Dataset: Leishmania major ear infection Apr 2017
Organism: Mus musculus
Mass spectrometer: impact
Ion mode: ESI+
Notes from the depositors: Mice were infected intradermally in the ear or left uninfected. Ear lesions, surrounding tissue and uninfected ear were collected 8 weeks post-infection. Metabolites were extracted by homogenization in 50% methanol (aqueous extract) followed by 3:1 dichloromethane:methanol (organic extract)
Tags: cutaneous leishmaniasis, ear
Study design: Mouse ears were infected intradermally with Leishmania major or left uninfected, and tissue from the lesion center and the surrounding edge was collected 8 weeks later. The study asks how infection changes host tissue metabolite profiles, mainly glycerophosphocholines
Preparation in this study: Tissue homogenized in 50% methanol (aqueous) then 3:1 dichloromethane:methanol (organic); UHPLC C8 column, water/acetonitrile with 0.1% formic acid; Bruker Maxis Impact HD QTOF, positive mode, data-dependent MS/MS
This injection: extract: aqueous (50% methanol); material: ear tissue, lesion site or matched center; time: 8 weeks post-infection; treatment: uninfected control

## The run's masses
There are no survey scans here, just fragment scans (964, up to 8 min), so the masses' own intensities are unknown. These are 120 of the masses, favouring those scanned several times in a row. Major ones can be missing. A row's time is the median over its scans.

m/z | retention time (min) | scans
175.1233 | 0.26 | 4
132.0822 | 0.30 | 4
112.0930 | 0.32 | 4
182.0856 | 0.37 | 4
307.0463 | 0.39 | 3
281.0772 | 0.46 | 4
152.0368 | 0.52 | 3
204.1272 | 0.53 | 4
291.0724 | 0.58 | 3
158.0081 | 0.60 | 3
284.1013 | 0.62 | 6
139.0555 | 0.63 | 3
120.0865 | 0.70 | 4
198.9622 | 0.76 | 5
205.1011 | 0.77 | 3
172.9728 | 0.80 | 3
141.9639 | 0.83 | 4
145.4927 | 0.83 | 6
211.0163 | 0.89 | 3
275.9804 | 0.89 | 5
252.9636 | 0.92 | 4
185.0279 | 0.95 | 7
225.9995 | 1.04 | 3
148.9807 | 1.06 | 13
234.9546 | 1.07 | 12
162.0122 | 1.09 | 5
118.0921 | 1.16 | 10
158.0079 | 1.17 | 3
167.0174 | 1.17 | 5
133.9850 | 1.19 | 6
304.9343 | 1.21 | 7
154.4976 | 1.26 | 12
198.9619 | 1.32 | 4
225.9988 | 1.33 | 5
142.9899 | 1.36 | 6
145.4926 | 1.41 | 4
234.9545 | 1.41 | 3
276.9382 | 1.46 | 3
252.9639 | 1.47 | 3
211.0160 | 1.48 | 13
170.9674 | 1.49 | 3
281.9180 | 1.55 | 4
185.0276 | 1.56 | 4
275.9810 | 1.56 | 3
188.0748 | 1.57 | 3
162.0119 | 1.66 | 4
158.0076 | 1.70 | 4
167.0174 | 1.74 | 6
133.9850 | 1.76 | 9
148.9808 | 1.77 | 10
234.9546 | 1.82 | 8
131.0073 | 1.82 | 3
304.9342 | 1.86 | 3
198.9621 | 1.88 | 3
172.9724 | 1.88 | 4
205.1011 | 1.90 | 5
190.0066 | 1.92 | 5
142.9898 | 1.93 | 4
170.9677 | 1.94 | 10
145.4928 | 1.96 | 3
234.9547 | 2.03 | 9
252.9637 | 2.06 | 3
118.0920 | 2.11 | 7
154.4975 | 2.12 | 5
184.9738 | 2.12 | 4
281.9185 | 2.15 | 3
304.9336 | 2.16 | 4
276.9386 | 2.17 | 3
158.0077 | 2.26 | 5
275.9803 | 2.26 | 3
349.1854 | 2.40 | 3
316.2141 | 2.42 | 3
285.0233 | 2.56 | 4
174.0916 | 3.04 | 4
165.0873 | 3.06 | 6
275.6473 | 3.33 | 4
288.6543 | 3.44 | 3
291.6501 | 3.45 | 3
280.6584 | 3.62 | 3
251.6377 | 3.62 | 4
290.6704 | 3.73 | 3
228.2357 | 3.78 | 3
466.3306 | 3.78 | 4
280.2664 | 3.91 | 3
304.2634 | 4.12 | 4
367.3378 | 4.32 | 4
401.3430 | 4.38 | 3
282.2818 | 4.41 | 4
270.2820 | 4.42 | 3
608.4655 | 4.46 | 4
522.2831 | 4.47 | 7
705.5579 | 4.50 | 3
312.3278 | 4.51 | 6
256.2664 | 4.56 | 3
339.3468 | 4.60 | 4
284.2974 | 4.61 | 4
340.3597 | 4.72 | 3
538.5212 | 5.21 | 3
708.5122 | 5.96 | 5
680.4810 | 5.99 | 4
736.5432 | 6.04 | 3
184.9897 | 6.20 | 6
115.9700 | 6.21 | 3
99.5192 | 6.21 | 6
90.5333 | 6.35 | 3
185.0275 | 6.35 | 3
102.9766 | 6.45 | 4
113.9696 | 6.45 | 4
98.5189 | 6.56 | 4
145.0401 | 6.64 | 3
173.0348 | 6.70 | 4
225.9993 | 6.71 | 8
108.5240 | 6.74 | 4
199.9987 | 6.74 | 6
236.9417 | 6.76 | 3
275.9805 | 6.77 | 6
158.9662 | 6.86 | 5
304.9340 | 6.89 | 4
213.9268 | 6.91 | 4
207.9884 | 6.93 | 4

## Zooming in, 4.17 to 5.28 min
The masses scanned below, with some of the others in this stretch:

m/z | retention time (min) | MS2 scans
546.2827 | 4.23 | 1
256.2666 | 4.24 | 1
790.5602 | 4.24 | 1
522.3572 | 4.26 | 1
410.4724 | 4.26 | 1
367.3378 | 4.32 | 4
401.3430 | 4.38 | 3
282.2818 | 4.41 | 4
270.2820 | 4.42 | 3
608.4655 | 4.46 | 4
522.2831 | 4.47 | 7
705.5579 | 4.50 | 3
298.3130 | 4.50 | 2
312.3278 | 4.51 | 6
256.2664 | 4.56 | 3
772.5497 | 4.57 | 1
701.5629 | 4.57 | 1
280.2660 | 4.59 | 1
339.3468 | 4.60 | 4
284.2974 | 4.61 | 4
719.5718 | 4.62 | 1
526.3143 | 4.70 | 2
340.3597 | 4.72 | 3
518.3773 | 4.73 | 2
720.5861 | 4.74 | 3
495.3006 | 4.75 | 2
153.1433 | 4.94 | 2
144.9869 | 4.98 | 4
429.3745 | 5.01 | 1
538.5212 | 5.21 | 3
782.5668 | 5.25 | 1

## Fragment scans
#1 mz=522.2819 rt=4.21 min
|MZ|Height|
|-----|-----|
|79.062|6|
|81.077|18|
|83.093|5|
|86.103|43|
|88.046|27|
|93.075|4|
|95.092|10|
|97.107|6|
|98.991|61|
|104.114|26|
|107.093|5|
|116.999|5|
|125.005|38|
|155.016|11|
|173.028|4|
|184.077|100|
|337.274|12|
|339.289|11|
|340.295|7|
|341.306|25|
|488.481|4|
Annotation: Tentatively the lipid LPS 18:2 (C24H44NO9P, [M+H]+). Much of the strong signal is not assigned to this ion.

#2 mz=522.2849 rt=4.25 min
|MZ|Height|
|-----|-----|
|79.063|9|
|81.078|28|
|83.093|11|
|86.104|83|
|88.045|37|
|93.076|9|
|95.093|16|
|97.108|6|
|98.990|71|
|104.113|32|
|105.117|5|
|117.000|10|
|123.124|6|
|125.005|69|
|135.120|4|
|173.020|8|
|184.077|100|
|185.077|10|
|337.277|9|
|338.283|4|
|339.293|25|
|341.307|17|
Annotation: Tentatively the lipid LPS 18:2 (C24H44NO9P, [M+H]+). Much of the strong signal is not assigned to this ion.

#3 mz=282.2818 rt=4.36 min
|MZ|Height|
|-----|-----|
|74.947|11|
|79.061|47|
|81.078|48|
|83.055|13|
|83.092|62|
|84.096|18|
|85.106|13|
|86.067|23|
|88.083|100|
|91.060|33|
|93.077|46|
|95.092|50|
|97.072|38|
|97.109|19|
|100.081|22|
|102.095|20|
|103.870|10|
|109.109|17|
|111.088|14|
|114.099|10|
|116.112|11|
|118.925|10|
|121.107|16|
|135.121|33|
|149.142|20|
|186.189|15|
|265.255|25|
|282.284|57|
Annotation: Mass differences fit NH3 to 265.255.

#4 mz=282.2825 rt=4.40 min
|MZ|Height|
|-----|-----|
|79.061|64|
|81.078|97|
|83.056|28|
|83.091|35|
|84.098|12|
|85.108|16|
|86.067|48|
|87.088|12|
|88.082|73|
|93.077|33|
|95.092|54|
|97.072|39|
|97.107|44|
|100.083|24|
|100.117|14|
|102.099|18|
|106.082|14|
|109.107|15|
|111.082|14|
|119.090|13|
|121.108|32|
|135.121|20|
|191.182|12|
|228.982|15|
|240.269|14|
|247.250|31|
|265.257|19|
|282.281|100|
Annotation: Mass differences fit NH3 to 265.257.

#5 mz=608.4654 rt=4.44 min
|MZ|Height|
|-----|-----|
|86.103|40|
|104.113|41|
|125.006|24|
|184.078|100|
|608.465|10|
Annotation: C32H67NO7P+; most likely C32H66NO7P as [M+H]+. No structure assigned. Much of the strong signal is not assigned to this ion.

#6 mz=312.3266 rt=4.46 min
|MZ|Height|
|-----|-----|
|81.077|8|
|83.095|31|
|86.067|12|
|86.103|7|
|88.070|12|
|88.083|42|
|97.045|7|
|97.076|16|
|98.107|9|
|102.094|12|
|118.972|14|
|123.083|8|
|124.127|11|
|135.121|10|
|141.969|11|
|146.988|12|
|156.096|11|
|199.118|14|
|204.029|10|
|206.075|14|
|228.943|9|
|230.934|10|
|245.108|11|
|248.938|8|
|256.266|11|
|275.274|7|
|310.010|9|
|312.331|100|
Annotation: Mass differences fit C4H8 to 256.266.

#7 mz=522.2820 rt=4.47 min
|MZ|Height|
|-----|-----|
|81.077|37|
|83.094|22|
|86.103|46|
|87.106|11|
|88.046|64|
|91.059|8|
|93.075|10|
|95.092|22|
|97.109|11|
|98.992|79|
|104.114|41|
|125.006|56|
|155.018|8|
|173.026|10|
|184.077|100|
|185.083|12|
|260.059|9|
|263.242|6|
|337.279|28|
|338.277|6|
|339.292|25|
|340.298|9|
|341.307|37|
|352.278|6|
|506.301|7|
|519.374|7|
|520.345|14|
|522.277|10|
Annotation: Tentatively the lipid LPS 18:2 (C24H44NO9P, [M+H]+). Much of the strong signal is not assigned to this ion.

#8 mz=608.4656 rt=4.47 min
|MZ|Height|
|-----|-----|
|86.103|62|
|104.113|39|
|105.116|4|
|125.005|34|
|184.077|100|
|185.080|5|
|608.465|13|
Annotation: C32H67NO7P+; most likely C32H66NO7P as [M+H]+. No structure assigned. Much of the strong signal is not assigned to this ion.

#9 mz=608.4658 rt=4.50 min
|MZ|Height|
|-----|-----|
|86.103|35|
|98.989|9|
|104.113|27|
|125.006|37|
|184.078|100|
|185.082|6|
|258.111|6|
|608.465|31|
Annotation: C32H67NO7P+; most likely C32H66NO7P as [M+H]+. No structure assigned.
Fragment ions: 184.078 C12H10NO+ | 608.465 C32H67NO7P+ (precursor)

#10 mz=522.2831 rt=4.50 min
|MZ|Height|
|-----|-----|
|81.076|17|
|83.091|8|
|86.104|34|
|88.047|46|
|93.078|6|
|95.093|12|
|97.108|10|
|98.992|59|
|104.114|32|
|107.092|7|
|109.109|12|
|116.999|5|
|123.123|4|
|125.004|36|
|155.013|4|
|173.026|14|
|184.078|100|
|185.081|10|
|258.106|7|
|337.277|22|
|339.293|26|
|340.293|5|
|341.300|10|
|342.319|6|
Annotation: Best ion formula, uncertain: C24H45NO9P+. Much of the strong signal is not assigned to this ion.

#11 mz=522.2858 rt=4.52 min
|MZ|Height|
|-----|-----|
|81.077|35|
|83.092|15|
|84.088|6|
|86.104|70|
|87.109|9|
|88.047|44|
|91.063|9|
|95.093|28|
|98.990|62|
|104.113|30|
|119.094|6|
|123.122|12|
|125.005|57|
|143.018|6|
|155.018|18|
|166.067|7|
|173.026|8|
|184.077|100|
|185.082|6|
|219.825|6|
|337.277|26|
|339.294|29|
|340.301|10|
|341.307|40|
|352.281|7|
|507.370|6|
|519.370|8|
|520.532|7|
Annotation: Best ion formula, uncertain: C24H45NO9P+.

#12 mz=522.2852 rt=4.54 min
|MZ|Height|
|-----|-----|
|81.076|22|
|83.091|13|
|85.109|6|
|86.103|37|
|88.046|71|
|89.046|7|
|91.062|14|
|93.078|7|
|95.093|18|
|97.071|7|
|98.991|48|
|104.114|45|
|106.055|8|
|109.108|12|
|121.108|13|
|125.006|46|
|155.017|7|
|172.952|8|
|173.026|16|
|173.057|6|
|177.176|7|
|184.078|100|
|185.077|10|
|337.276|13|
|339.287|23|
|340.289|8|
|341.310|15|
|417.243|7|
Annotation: Best ion formula, uncertain: C24H45NO9P+. Much of the strong signal is not assigned to this ion.

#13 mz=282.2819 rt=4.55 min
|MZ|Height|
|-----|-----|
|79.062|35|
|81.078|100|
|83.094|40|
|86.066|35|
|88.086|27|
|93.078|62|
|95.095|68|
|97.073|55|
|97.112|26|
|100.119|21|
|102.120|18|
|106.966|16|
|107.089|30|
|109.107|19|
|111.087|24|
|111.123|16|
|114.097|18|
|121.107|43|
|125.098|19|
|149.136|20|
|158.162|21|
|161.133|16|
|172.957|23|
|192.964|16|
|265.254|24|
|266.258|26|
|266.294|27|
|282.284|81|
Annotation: Unknown.

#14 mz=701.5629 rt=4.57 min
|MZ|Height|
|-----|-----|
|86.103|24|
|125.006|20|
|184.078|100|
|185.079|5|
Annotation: Probably SM 34:2;O2, C39H77N2O6P, as [M+H]+. A better scan would help confirm this.
Fragment ions: 184.078 C12H10NO+

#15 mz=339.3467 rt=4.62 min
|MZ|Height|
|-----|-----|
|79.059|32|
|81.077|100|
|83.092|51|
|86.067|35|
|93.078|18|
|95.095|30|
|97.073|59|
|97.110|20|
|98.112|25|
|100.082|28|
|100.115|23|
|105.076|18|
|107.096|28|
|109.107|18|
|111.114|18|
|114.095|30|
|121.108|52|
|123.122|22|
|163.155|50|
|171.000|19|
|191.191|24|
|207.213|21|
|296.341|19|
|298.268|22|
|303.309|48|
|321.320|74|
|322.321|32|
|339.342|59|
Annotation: Mass differences fit HNCO to 296.341.

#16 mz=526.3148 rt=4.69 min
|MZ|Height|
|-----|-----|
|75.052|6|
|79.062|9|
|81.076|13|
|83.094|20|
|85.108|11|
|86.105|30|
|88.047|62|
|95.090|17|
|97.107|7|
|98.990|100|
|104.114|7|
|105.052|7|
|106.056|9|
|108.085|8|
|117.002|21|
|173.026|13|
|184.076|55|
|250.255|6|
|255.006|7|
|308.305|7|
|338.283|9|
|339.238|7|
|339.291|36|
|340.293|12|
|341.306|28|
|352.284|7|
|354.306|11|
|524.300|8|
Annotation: Ion formula C24H49NO9P+; adduct and structure open. Much of the strong signal is not assigned to this ion.

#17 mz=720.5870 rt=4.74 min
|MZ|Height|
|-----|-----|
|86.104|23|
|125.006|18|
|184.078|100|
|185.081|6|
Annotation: Probably PC O-32:0, C40H82NO7P, as [M+H]+.
Fragment ions: 184.078 C12H10NO+

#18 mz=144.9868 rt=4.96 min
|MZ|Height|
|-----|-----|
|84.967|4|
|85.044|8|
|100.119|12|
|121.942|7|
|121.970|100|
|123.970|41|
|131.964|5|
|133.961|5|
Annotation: Reads as inorganic or metal-containing ion.

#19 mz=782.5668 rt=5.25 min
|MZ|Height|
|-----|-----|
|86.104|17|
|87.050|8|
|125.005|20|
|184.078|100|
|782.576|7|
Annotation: Tentatively the lipid PC 36:4 (C44H80NO8P, [M+H]+).
Fragment ions: 184.078 C12H10NO+ | 782.576 C44H81NO8P+ (precursor)

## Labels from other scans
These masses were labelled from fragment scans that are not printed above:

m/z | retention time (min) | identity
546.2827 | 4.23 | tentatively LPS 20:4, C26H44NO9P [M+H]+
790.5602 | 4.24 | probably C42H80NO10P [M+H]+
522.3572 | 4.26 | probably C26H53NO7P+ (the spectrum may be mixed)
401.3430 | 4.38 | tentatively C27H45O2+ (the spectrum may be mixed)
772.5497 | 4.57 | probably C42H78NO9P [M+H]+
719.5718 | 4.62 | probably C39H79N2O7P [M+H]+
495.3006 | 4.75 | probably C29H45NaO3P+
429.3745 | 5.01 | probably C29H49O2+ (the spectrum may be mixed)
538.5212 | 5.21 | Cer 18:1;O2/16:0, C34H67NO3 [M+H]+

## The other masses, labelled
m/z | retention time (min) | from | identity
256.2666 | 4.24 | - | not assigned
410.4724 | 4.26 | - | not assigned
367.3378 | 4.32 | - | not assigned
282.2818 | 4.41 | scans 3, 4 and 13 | not assigned
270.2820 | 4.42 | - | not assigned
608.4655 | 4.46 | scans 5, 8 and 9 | probably C32H66NO7P [M+H]+ (the spectrum may be mixed)
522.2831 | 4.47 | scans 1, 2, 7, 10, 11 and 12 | tentatively LPS 18:2, C24H44NO9P [M+H]+ (the spectrum may be mixed)
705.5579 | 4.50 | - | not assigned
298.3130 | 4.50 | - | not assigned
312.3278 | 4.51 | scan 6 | not assigned
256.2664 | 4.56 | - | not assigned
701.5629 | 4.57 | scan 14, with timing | likely SM 34:2;O2, C39H77N2O6P [M+H]+, though it may just be [M+H-H2O]+ of the molecule that gives 719.5718 (C39H79N2O7P)
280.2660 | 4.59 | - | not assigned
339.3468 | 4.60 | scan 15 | not assigned
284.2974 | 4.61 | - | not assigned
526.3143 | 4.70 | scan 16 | probably C24H49NO9P+ (the spectrum may be mixed)
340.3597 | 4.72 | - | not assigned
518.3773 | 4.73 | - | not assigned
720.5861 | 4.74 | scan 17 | likely PC O-32:0, C40H82NO7P [M+H]+
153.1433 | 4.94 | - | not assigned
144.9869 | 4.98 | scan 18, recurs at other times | probably an inorganic or metal-containing ion (perhaps background, or a peak's tail)
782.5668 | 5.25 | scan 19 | tentatively PC 36:4, C44H80NO8P [M+H]+